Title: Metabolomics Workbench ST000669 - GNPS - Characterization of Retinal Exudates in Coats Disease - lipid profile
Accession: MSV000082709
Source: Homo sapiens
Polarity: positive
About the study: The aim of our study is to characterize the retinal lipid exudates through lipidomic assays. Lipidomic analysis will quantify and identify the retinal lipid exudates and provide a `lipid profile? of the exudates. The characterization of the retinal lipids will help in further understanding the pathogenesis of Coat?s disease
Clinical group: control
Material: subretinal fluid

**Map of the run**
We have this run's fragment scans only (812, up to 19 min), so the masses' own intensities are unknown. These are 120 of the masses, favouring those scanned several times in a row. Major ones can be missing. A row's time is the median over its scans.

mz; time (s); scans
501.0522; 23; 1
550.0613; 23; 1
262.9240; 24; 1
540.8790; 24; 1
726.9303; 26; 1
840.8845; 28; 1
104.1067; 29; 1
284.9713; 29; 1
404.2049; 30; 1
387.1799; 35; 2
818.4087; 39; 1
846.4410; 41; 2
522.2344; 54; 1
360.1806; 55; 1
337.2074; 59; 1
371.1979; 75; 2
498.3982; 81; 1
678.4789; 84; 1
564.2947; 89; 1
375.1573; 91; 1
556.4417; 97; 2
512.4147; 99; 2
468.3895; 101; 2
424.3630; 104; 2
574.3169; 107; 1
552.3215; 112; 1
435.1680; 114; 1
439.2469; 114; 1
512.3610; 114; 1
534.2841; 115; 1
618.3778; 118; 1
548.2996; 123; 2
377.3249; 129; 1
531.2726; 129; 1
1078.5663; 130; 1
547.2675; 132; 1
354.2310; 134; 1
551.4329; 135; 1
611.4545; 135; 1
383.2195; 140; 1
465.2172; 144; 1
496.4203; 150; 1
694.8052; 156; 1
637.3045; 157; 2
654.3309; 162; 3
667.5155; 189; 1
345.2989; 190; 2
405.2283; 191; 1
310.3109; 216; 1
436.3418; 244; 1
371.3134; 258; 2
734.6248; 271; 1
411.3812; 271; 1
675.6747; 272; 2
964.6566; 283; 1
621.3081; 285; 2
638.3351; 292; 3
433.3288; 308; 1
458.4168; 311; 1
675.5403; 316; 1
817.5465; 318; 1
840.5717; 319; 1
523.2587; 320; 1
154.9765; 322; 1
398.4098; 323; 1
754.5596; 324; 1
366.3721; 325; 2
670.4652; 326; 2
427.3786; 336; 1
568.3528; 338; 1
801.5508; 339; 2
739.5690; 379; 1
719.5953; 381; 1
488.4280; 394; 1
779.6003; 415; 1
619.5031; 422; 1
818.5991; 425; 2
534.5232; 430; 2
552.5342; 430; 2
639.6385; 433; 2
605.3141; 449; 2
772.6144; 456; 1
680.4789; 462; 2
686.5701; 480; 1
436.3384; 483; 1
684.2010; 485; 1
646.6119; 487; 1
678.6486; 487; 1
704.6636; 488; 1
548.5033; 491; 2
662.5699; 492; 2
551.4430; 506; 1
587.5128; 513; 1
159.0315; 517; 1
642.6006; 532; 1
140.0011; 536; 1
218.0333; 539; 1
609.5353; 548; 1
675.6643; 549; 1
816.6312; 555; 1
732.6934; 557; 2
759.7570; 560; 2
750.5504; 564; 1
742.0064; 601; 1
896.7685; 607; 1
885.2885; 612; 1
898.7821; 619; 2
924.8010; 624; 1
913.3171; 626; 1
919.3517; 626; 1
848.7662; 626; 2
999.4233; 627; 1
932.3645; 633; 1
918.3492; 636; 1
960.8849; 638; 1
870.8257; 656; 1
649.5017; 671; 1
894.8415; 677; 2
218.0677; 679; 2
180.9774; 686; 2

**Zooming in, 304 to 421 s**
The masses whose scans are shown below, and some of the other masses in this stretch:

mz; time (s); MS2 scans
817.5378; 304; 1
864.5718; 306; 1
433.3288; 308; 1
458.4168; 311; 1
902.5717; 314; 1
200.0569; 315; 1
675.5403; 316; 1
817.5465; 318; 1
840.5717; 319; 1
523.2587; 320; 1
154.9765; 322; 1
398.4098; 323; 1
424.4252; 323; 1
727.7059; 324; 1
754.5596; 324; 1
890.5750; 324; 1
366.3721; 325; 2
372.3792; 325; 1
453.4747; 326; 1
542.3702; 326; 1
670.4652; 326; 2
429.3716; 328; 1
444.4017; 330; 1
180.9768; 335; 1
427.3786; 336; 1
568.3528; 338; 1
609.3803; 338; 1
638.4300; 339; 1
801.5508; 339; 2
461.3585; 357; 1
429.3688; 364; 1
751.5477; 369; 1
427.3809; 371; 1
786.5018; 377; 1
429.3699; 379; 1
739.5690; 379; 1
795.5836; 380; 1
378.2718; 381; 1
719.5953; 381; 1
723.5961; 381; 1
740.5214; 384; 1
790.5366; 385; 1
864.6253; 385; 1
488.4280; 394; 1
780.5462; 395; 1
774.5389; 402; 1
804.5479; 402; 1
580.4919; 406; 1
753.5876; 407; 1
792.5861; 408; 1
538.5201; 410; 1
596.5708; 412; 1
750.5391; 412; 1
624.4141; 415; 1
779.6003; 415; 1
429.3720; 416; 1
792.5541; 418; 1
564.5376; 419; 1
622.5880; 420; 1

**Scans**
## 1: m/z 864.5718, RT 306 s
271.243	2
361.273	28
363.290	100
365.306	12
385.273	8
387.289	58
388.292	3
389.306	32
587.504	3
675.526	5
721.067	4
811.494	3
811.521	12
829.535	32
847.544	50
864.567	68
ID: Best ion formula, uncertain: C48H83NO10P+.
Annotated peaks: 864.567 C48H83NO10P+ precursor; 847.544 C48H80O10P+ loss of NH3; 829.535 C48H78O9P+ loss of H2O + NH3; 811.521 C48H76O8P+ loss of 2 H2O + NH3; 389.306 C25H41O3+; 387.289 C25H39O3+; 385.273 C25H37O3+; 365.306 C23H41O3+; 363.290 C23H39O3+; 361.273 C23H37O3+

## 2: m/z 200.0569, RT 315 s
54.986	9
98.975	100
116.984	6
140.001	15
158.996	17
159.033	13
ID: Probably not a sample metabolite as such: calcium adduct ion, CaC7H14NO3+.

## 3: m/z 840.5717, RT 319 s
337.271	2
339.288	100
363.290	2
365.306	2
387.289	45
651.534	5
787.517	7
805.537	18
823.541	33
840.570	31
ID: C46H83NO10P+; most likely C46H79O10P as [M+NH4]+. No structure assigned. Class: Glycerophospholipids.
Annotated peaks: 840.570 C46H83NO10P+ precursor; 823.541 C46H80O10P+ loss of NH3; 805.537 C46H78O9P+ loss of H2O + NH3; 387.289 C25H39O3+; 339.288 C21H39O3+

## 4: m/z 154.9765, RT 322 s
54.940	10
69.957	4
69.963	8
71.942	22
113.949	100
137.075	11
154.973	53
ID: Likely inorganic or metal-containing ion.

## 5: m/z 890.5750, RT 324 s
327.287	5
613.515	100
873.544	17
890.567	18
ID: [M+NH4]+ of PI 37:4, C46H81O13P (rule-based lipid annotation).
Annotated peaks: 890.567 C46H85NO13P+ precursor; 873.544 C46H82O13P+ loss of NH3; 613.515 C40H69O4+; 327.287 C20H39O3+

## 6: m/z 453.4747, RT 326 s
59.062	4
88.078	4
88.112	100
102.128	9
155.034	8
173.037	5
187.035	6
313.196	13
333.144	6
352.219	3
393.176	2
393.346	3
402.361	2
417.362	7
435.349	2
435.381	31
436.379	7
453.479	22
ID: By mass alone: 155.034 C7H7O4+, 102.128 C6H16N+, 88.112 C5H14N+.

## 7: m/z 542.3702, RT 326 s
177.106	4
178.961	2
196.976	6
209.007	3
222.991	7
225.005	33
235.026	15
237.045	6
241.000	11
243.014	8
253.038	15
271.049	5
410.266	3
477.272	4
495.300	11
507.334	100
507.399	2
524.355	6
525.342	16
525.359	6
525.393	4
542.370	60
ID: Mass differences fit NH3 to 525.342, H2O + NH3 to 507.334. Formula candidates: C26H56NO8S+, score 0.12.

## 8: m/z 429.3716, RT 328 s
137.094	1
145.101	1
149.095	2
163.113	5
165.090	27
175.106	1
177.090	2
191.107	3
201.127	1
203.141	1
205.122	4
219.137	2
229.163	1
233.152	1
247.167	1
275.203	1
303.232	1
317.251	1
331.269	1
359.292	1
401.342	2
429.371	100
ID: The ion is C29H49O2+. Class: Prenol lipids.
Annotated peaks: 429.371 C29H49O2+ precursor; 401.342 C27H45O2+ loss of C2H4; 359.292 C24H39O2+ loss of C5H10; 303.232 C20H31O2+; 247.167 C16H23O2+; 219.137 C14H19O2+; 205.122 C13H17O2+; 191.107 C12H15O2+; 177.090 C11H13O2+; 165.090 C10H13O2+; 149.095 C10H13O+

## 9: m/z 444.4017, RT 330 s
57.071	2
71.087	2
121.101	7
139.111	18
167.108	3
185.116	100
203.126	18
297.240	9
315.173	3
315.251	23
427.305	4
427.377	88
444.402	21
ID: C26H54NO4+; most likely C26H50O4 as [M+NH4]+. No structure assigned.
Annotated peaks: 444.402 C26H54NO4+ precursor; 427.377 C26H51O4+ loss of NH3; 315.251 C18H35O4+; 203.126 C10H19O4+; 185.116 C10H17O3+; 139.111 C9H15O+; 121.101 C9H13+

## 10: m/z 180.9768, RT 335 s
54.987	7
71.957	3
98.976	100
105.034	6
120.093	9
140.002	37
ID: Likely inorganic or metal-containing ion.

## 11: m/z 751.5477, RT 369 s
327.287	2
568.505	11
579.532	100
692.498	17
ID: C40H80O10P+; most likely C40H79O10P as [M+H]+. No structure assigned.
Annotated peaks: 579.532 C37H71O4+

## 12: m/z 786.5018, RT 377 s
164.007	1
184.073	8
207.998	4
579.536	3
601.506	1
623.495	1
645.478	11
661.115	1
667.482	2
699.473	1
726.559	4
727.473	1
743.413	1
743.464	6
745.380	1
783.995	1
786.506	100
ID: Best ion formula, uncertain: C43H74NNaO8P+. Class: Glycerophospholipids.
Annotated peaks: 786.506 C43H74NNaO8P+ precursor; 743.464 C41H69NaO8P+ loss of C2H5N; 727.473 C43H68O7P+; 207.998 C3H8NNaO6P+; 164.007 C2H8NNaO4P+

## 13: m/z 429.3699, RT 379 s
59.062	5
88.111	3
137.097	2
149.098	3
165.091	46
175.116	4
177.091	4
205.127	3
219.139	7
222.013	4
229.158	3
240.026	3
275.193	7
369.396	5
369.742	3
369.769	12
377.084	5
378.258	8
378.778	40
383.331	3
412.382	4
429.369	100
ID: Best ion formula, uncertain: C29H49O2+.

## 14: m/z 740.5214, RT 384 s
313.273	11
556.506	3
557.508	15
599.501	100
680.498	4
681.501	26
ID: Level 3: PE 36:4 | C41H74NO8P | [M+H]+. Sum composition; the individual chains are not resolved.
Annotated peaks: 599.501 C39H67O4+; 313.273 C19H37O3+

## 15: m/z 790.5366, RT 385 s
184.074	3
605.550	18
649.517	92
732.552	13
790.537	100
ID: [M+H]+ of PE 40:7, C45H76NO8P (rule-based lipid annotation).
Annotated peaks: 790.537 C45H77NO8P+ precursor; 649.517 C43H69O4+; 605.550 C39H73O4+

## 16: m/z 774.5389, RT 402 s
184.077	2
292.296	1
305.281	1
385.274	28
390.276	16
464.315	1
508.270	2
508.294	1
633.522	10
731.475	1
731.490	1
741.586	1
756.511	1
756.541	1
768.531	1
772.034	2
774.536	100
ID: The ion is C45H77NO7P+. Class: Glycerophospholipids.
Annotated peaks: 774.536 C45H77NO7P+ precursor; 633.522 C43H69O3+; 385.274 C25H37O3+

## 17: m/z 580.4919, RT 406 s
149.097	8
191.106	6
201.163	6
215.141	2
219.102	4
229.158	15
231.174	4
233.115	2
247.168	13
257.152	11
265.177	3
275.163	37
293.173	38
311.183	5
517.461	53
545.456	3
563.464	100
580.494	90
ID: C35H66NO5+; most likely C35H62O5 as [M+NH4]+. No structure assigned.
Annotated peaks: 580.494 C35H66NO5+ precursor; 563.464 C35H63O5+ loss of NH3; 517.461 C34H61O3+ loss of CH5NO2; 311.183 C17H27O5+; 293.173 C17H25O4+; 275.163 C17H23O3+; 257.152 C17H21O2+; 247.168 C16H23O2+; 229.158 C16H21O+; 201.163 C15H21+; 191.106 C12H15O2+

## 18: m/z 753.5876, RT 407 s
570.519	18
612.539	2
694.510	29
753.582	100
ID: [M+Na]+ of SM 36:1;O2, C41H83N2O6P.
Annotated peaks: 753.582 C41H83N2NaO6P+ precursor; 694.510 C38H74NNaO6P+ loss of C3H9N

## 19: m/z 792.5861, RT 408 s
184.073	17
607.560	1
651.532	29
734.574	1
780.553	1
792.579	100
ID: Lipid: PC O-38:6 (C46H82NO7P, [M+H]+).
Annotated peaks: 792.579 C46H83NO7P+ precursor; 184.073 C5H15NO4P+

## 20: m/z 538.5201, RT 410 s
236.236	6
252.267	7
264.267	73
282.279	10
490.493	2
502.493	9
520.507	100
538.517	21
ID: Lipid: Cer 18:1;O2/16:0 (C34H67NO3, [M+H]+). Double-bond positions are not determined.
Annotated peaks: 538.517 C34H68NO3+ precursor; 520.507 C34H66NO2+ loss of H2O; 282.279 C18H36NO+; 264.267 C18H34N+; 252.267 C17H34N+; 236.236 C16H30N+

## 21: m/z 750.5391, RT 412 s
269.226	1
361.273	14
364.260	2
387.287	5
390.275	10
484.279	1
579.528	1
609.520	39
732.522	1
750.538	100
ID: The ion is C43H77NO7P+.

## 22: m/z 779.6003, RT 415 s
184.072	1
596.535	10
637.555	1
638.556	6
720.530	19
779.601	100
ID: [M+Na]+ of SM 38:2;O2, C43H85N2O6P.
Annotated peaks: 779.601 C43H85N2NaO6P+ precursor; 720.530 C40H76NNaO6P+ loss of C3H9N; 596.535 C38H71NNaO2+

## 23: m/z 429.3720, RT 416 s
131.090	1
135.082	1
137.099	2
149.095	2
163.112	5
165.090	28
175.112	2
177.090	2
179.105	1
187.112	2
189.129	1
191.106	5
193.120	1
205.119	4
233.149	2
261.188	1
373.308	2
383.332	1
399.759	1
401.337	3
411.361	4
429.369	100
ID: The ion is C29H49O2+. Class: Prenol lipids.
Annotated peaks: 429.369 C29H49O2+ precursor; 411.361 C29H47O+ loss of H2O; 383.332 C27H43O+ loss of C2H6O; 373.308 C25H41O2+ loss of C4H8; 191.106 C12H15O2+; 187.112 C13H15O+; 177.090 C11H13O2+; 175.112 C12H15O+; 165.090 C10H13O2+; 163.112 C11H15O+; 149.095 C10H13O+

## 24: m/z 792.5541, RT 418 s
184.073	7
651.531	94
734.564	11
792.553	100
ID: The ion is C45H79NO8P+.

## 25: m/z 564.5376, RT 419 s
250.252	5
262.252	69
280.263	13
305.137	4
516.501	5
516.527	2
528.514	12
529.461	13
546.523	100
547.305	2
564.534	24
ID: A weak lead: Cer 36:2;O2, C36H69NO3, [M+H]+.
Annotated peaks: 564.534 C36H70NO3+ precursor; 546.523 C36H68NO2+ loss of H2O; 528.514 C36H66NO+ loss of 2 H2O; 280.263 C18H34NO+; 262.252 C18H32N+; 250.252 C17H32N+

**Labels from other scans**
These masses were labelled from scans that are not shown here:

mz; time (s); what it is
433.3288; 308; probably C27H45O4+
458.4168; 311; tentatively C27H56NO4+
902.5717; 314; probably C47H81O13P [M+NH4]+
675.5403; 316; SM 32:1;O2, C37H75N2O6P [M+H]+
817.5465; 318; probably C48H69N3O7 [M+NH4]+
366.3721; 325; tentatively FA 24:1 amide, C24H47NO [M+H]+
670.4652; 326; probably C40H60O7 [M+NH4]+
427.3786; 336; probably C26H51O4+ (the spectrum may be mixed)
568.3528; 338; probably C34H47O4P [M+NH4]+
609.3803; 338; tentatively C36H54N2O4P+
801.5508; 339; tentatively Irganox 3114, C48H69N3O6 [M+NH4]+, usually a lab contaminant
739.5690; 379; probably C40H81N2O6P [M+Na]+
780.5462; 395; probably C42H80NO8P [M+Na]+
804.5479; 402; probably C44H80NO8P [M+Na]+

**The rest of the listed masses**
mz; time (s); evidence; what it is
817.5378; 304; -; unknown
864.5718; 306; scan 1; tentatively C48H83NO10P+
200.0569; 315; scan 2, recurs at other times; probably a calcium adduct ion (perhaps background, or a peak's tail)
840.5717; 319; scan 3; probably C46H79O10P [M+NH4]+
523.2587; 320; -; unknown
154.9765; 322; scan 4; probably an inorganic or metal-containing ion
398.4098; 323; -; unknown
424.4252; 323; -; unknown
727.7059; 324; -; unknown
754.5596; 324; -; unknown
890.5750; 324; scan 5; PI 37:4, C46H81O13P [M+NH4]+
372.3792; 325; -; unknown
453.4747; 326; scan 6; unknown
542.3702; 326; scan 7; unknown
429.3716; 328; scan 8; C29H49O2+
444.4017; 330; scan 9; probably C26H50O4 [M+NH4]+
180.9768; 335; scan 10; probably an inorganic or metal-containing ion
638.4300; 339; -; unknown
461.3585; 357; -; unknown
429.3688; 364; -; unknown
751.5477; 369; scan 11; probably C40H79O10P [M+H]+
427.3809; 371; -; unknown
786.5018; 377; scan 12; tentatively C43H74NNaO8P+
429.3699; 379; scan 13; tentatively C29H49O2+
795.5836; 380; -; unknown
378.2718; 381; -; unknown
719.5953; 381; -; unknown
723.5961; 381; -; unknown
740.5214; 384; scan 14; PE 36:4, C41H74NO8P [M+H]+
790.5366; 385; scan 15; PE 40:7, C45H76NO8P [M+H]+
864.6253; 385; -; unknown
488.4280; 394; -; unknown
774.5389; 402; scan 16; C45H77NO7P+
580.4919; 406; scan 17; probably C35H62O5 [M+NH4]+
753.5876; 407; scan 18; SM 36:1;O2, C41H83N2O6P [M+Na]+
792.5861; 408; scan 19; PC O-38:6, C46H82NO7P [M+H]+
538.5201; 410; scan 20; Cer 18:1;O2/16:0, C34H67NO3 [M+H]+
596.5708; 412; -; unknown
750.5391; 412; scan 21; probably C43H77NO7P+
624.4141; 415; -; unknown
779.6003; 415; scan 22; SM 38:2;O2, C43H85N2O6P [M+Na]+
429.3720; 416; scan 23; C29H49O2+
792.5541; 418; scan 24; probably C45H79NO8P+
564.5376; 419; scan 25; tentatively Cer 36:2;O2, C36H69NO3 [M+H]+
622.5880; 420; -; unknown